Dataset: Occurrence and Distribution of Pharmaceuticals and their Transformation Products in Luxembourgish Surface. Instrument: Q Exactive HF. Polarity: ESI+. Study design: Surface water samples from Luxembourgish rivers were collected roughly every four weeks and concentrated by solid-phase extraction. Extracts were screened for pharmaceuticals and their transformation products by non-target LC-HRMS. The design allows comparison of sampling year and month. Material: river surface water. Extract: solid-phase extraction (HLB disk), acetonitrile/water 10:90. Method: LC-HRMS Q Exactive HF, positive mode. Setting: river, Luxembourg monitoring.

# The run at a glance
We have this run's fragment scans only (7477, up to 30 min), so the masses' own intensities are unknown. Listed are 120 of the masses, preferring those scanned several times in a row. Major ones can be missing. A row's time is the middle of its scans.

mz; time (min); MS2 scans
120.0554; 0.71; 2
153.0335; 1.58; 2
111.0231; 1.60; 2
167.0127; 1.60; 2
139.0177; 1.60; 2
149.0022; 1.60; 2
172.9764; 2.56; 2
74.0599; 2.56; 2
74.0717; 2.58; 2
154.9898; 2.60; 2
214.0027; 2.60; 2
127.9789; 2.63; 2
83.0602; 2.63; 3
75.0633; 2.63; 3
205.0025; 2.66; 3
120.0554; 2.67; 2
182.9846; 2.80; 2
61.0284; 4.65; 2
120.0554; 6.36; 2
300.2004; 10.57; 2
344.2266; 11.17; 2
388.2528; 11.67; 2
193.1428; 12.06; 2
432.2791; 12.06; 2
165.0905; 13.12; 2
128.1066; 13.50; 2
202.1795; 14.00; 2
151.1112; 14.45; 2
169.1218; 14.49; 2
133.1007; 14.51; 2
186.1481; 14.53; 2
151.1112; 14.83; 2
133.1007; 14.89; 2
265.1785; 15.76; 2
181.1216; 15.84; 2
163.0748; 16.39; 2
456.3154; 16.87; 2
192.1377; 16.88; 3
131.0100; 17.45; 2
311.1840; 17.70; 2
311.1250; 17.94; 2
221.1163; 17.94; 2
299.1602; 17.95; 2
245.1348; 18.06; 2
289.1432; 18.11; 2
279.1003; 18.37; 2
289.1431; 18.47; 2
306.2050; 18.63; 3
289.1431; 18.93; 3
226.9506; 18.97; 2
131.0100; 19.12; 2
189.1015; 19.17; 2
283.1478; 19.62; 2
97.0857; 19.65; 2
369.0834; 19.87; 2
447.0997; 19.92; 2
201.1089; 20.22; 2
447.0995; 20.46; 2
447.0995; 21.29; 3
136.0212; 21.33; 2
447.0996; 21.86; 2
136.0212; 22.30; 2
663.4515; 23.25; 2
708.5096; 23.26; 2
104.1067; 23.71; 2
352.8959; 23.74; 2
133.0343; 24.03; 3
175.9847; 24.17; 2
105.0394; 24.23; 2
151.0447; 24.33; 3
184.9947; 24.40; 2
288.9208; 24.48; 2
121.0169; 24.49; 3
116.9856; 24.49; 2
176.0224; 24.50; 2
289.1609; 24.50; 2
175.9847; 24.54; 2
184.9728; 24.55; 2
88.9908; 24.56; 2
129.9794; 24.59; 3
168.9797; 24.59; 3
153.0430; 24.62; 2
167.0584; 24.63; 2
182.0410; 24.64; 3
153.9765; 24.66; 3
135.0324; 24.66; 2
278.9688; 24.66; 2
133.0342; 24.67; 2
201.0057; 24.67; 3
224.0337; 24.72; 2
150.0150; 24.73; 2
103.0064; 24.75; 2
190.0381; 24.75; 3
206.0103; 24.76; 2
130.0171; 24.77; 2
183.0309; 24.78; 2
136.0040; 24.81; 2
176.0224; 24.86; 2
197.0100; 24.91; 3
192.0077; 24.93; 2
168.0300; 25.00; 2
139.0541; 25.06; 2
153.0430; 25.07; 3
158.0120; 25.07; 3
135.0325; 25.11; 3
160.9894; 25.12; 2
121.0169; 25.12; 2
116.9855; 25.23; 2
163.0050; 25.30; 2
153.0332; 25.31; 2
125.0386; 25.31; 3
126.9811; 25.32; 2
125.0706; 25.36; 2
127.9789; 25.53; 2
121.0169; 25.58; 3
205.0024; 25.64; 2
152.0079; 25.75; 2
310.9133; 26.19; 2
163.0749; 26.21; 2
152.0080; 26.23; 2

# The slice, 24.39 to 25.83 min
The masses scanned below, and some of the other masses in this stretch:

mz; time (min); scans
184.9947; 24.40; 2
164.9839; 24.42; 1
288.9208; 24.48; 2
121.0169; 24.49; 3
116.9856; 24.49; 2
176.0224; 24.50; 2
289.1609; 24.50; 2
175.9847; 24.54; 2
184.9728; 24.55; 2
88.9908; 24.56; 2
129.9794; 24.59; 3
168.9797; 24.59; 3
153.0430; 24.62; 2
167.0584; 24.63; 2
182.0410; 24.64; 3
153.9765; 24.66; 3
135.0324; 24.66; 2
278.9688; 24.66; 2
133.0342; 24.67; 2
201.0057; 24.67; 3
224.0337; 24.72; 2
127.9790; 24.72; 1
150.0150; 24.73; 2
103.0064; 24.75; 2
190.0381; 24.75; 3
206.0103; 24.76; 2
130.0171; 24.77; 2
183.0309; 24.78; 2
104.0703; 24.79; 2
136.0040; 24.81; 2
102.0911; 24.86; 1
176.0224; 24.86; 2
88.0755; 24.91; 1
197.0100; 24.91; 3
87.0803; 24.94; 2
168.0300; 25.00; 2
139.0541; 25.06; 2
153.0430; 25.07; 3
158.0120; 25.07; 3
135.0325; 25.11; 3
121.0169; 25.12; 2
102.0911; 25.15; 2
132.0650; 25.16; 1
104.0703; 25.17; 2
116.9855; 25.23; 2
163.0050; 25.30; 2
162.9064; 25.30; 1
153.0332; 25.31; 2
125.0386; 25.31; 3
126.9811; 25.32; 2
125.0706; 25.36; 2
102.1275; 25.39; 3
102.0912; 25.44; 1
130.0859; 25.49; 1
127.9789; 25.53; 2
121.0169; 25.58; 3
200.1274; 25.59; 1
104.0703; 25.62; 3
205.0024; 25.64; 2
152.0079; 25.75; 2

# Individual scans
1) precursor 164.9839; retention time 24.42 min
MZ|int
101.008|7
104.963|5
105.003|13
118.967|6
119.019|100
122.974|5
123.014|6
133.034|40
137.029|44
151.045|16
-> Reads as inorganic or metal-containing ion. A better scan would help confirm this.

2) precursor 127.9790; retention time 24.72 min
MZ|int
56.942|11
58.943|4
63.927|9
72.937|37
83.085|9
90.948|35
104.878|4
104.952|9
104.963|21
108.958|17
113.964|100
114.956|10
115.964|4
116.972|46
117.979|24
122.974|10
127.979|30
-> Reads as inorganic or metal-containing ion.

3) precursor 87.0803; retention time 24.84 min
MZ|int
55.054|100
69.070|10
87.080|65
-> Likely formula C5H10O ([M+H]+, ion C5H11O+). Class: Organooxygen compounds.
Chance of each structure for C5H10O [M+H]+: Pentanal, CCCCC=O, p=6% | 2-Pentanone, CCCC(C)=O, p=5% | Isovaleraldehyde, CC(C)CC=O, p=5% | not listed, p=84%
Assigned peaks: 87.080 C5H11O+ precursor | 69.070 C5H9+ (loss of H2O) | 55.054 C4H7+ (loss of CH4O)

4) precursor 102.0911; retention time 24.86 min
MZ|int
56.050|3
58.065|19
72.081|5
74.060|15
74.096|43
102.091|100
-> The ion is C5H12NO+.
Assigned peaks: 102.091 C5H12NO+ precursor | 74.096 C4H12N+ (loss of CO) | 74.060 C3H8NO+ (loss of C2H4) | 72.081 C4H10N+ (loss of CH2O) | 58.065 C3H8N+ (loss of C2H4O) | 56.050 C3H6N+ (loss of C2H6O)

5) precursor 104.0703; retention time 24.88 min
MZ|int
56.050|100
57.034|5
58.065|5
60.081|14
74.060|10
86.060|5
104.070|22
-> The ion is C4H10NO2+.
Assigned peaks: 104.070 C4H10NO2+ precursor | 86.060 C4H8NO+ (loss of H2O) | 74.060 C3H8NO+ (loss of CH2O) | 60.081 C3H10N+ (loss of CO2) | 58.065 C3H8N+ (loss of CH2O2) | 57.034 C3H5O+ (loss of CH5NO) | 56.050 C3H6N+ (loss of CH4O2)

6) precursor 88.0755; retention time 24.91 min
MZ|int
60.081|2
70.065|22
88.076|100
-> Likely formula C4H9NO ([M+H]+, ion C4H10NO+).
Chance of each structure for C4H9NO [M+H]+: Morpholine, C1COCCN1, p=32% | 2-(1-Aziridinyl)ethanol, OCCN1CC1, p=9% | Dimethylacetamide, CC(=O)N(C)C, p=4% | not listed, p=55%
Assigned peaks: 88.076 C4H10NO+ precursor | 70.065 C4H8N+ (loss of H2O) | 60.081 C3H10N+ (loss of CO)

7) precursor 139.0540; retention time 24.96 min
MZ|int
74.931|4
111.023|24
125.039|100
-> Precursor ion composition C11H7+; no structure assigned.

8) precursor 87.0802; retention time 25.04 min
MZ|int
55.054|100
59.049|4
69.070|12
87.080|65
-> Likely formula C5H10O ([M+H]+, ion C5H11O+). Class: Organooxygen compounds.
Chance of each structure for C5H10O [M+H]+: Pentanal, CCCCC=O, p=6% | 2-Pentanone, CCCC(C)=O, p=5% | Isovaleraldehyde, CC(C)CC=O, p=5% | not listed, p=84%
Assigned peaks: 87.080 C5H11O+ precursor | 69.070 C5H9+ (loss of H2O) | 59.049 C3H7O+ (loss of C2H4) | 55.054 C4H7+ (loss of CH4O)

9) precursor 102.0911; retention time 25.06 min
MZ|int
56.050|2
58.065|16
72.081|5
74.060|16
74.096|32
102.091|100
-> The ion is C5H12NO+.
Assigned peaks: 102.091 C5H12NO+ precursor | 74.096 C4H12N+ (loss of CO) | 74.060 C3H8NO+ (loss of C2H4) | 72.081 C4H10N+ (loss of CH2O) | 58.065 C3H8N+ (loss of C2H4O) | 56.050 C3H6N+ (loss of C2H6O)

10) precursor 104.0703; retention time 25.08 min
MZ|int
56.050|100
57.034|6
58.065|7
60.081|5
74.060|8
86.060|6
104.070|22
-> The ion is C4H10NO2+.
Assigned peaks: 104.070 C4H10NO2+ precursor | 86.060 C4H8NO+ (loss of H2O) | 74.060 C3H8NO+ (loss of CH2O) | 60.081 C3H10N+ (loss of CO2) | 58.065 C3H8N+ (loss of CH2O2) | 57.034 C3H5O+ (loss of CH5NO) | 56.050 C3H6N+ (loss of CH4O2)

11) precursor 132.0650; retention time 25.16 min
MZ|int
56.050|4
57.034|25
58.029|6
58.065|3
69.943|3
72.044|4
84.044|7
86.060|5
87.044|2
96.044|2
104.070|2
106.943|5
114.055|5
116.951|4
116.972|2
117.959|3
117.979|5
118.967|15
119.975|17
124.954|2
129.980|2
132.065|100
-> The ion is C5H10NO3+.
Chance of each structure for C5H9NO3 [M+H]+: [2-(hydroxymethyl)-4,5-dihydro-1,3-oxazol-4-yl]methanol, OCC1=NC(CO)CO1, p=14% | 2-(hydroxymethyl)-3,4-dihydro-2H-pyrrole-3,4-diol, OCC1N=CC(O)C1O, p=10% | [4-(hydroxymethyl)-5H-1,3-oxazol-4-yl]methanol, OCC1(CO)COC=N1, p=5% | not listed, p=71%
Assigned peaks: 132.065 C5H10NO3+ precursor | 114.055 C5H8NO2+ (loss of H2O) | 104.070 C4H10NO2+ (loss of CO) | 96.044 C5H6NO+ (loss of 2 H2O) | 87.044 C4H7O2+ (loss of CH3NO) | 86.060 C4H8NO+ (loss of CH2O2) | 84.044 C4H6NO+ (loss of CH4O2) | 72.044 C3H6NO+ (loss of C2H4O2) | 58.065 C3H8N+ (loss of C2H2O3) | 58.029 C2H4NO+ (loss of C3H6O2) | 57.034 C3H5O+ (loss of C2H5NO2) | 56.050 C3H6N+ (loss of C2H4O3)

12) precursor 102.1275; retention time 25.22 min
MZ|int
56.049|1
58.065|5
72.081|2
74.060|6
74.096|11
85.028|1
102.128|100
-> Likely formula C6H15N ([M+H]+, ion C6H16N+). Class: Organonitrogen compounds.
Chance of each structure for C6H15N [M+H]+: Triethylamine, CCN(CC)CC, p=43% | not listed, p=57%
Assigned peaks: 102.128 C6H16N+ precursor | 74.096 C4H12N+ (loss of C2H4) | 72.081 C4H10N+ (loss of C2H6) | 58.065 C3H8N+ (loss of C3H8)

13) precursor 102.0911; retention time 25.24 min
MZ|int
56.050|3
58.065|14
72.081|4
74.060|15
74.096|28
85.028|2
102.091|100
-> The ion is C5H12NO+.
Assigned peaks: 102.091 C5H12NO+ precursor | 74.096 C4H12N+ (loss of CO) | 74.060 C3H8NO+ (loss of C2H4) | 72.081 C4H10N+ (loss of CH2O) | 58.065 C3H8N+ (loss of C2H4O) | 56.050 C3H6N+ (loss of C2H6O)

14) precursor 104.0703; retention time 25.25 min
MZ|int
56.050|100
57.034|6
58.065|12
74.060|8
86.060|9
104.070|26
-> The ion is C4H10NO2+.
Assigned peaks: 104.070 C4H10NO2+ precursor | 86.060 C4H8NO+ (loss of H2O) | 74.060 C3H8NO+ (loss of CH2O) | 58.065 C3H8N+ (loss of CH2O2) | 57.034 C3H5O+ (loss of CH5NO) | 56.050 C3H6N+ (loss of CH4O2)

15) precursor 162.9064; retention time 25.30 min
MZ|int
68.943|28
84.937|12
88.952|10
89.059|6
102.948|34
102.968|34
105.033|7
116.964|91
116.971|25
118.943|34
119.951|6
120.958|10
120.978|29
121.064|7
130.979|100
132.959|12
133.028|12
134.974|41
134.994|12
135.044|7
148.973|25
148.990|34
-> Reads as inorganic or metal-containing ion.

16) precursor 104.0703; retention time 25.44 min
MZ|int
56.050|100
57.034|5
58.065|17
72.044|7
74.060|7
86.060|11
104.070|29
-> The ion is C4H10NO2+.
Assigned peaks: 104.070 C4H10NO2+ precursor | 86.060 C4H8NO+ (loss of H2O) | 74.060 C3H8NO+ (loss of CH2O) | 72.044 C3H6NO+ (loss of CH4O) | 58.065 C3H8N+ (loss of CH2O2) | 57.034 C3H5O+ (loss of CH5NO) | 56.050 C3H6N+ (loss of CH4O2)

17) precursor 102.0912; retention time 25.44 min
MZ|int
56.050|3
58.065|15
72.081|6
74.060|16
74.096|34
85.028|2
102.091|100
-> The ion is C5H12NO+.
Assigned peaks: 102.091 C5H12NO+ precursor | 74.096 C4H12N+ (loss of CO) | 74.060 C3H8NO+ (loss of C2H4) | 72.081 C4H10N+ (loss of CH2O) | 58.065 C3H8N+ (loss of C2H4O) | 56.050 C3H6N+ (loss of C2H6O)

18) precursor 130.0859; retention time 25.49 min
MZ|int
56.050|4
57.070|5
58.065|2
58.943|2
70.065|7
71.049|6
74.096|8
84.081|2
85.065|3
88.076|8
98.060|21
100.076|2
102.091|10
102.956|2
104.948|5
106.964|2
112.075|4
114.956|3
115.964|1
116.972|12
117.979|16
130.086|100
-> The ion is C6H12NO2+.
Assigned peaks: 130.086 C6H12NO2+ precursor | 112.075 C6H10NO+ (loss of H2O) | 102.091 C5H12NO+ (loss of CO) | 100.076 C5H10NO+ (loss of CH2O) | 98.060 C5H8NO+ (loss of CH4O) | 88.076 C4H10NO+ (loss of C2H2O) | 85.065 C5H9O+ (loss of CH3NO) | 84.081 C5H10N+ (loss of CH2O2) | 74.096 C4H12N+ (loss of C2O2) | 71.049 C4H7O+ (loss of C2H5NO) | 70.065 C4H8N+ (loss of C2H4O2) | 58.065 C3H8N+ (loss of C3H4O2) | 57.070 C4H9+ (loss of C2H3NO2) | 56.050 C3H6N+ (loss of C3H6O2)

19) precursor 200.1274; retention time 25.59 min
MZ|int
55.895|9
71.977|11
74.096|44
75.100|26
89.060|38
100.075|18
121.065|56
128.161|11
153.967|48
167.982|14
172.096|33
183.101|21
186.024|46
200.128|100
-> The ion is C10H18NO3+. Class: Phenol ethers.
Assigned peaks: 200.128 C10H18NO3+ precursor | 183.101 C10H15O3+ (loss of NH3) | 172.096 C8H14NO3+ (loss of C2H4) | 121.065 C8H9O+ | 89.060 C4H9O2+ (loss of C6H9NO)

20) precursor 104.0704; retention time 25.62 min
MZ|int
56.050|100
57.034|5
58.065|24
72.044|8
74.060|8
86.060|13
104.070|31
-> The ion is C4H10NO2+.
Assigned peaks: 104.070 C4H10NO2+ precursor | 86.060 C4H8NO+ (loss of H2O) | 74.060 C3H8NO+ (loss of CH2O) | 72.044 C3H6NO+ (loss of CH4O) | 58.065 C3H8N+ (loss of CH2O2) | 57.034 C3H5O+ (loss of CH5NO) | 56.050 C3H6N+ (loss of CH4O2)

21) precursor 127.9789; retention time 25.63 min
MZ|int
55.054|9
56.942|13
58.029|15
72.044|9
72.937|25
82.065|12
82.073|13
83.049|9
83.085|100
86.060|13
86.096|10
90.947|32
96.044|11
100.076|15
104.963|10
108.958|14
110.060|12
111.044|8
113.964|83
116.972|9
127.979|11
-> Reads as inorganic or metal-containing ion. A better scan would help confirm this.

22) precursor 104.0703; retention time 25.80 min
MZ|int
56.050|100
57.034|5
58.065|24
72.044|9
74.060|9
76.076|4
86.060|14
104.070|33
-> The ion is C4H10NO2+.
Assigned peaks: 104.070 C4H10NO2+ precursor | 86.060 C4H8NO+ (loss of H2O) | 76.076 C3H10NO+ (loss of CO) | 74.060 C3H8NO+ (loss of CH2O) | 72.044 C3H6NO+ (loss of CH4O) | 58.065 C3H8N+ (loss of CH2O2) | 57.034 C3H5O+ (loss of CH5NO) | 56.050 C3H6N+ (loss of CH4O2)

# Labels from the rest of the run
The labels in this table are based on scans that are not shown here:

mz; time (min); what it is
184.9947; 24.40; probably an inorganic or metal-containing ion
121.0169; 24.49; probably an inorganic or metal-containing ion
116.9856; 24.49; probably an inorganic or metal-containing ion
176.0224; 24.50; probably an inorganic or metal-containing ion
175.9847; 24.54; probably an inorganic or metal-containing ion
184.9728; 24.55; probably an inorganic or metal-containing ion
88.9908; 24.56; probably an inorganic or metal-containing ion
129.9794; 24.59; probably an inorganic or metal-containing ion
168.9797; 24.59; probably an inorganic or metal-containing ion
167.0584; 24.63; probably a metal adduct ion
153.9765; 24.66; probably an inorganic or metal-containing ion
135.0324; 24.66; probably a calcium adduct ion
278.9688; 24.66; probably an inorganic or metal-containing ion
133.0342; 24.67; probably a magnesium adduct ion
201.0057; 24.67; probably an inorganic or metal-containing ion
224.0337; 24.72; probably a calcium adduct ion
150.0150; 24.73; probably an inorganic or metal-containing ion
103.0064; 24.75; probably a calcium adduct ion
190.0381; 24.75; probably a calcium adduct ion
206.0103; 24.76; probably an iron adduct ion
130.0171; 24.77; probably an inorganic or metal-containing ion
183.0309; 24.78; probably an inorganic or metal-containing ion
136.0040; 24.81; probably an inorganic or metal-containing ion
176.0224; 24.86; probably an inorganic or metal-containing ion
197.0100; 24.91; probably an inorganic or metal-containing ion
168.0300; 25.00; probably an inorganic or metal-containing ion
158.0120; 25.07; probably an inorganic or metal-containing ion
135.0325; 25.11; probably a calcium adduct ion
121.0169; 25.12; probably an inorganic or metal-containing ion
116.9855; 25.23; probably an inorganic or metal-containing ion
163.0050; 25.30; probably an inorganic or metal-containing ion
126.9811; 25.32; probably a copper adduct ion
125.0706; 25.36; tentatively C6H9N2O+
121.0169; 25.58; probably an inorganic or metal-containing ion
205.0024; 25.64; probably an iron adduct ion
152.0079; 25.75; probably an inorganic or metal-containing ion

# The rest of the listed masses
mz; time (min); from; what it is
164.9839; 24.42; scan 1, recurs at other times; probably an inorganic or metal-containing ion (perhaps background, or a peak's tail)
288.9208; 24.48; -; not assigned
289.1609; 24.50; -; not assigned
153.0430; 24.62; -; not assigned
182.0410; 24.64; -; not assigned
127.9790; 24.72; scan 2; probably an inorganic or metal-containing ion
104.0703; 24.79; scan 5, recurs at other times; C4H10NO2+ (perhaps background, or a peak's tail)
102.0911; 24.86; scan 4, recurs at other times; C5H12NO+ (perhaps background, or a peak's tail)
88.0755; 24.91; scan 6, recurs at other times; probably C4H9NO [M+H]+ (perhaps background, or a peak's tail)
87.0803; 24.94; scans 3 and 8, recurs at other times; probably C5H10O [M+H]+ (perhaps background, or a peak's tail)
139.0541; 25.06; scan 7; C11H7+
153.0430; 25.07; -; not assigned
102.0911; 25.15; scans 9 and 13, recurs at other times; C5H12NO+ (perhaps background, or a peak's tail)
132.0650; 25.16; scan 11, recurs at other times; C5H10NO3+ (perhaps background, or a peak's tail)
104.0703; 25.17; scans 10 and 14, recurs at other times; C4H10NO2+ (perhaps background, or a peak's tail)
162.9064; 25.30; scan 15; probably an inorganic or metal-containing ion
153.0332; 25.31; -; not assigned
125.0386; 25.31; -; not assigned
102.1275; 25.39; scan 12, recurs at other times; probably C6H15N [M+H]+ (perhaps background, or a peak's tail)
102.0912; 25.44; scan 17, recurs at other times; C5H12NO+ (perhaps background, or a peak's tail)
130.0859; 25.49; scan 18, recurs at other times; C6H12NO2+ (perhaps background, or a peak's tail)
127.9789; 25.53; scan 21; probably an inorganic or metal-containing ion
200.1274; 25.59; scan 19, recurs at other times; C10H18NO3+ (perhaps background, or a peak's tail)
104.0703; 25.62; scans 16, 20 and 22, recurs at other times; C4H10NO2+ (perhaps background, or a peak's tail)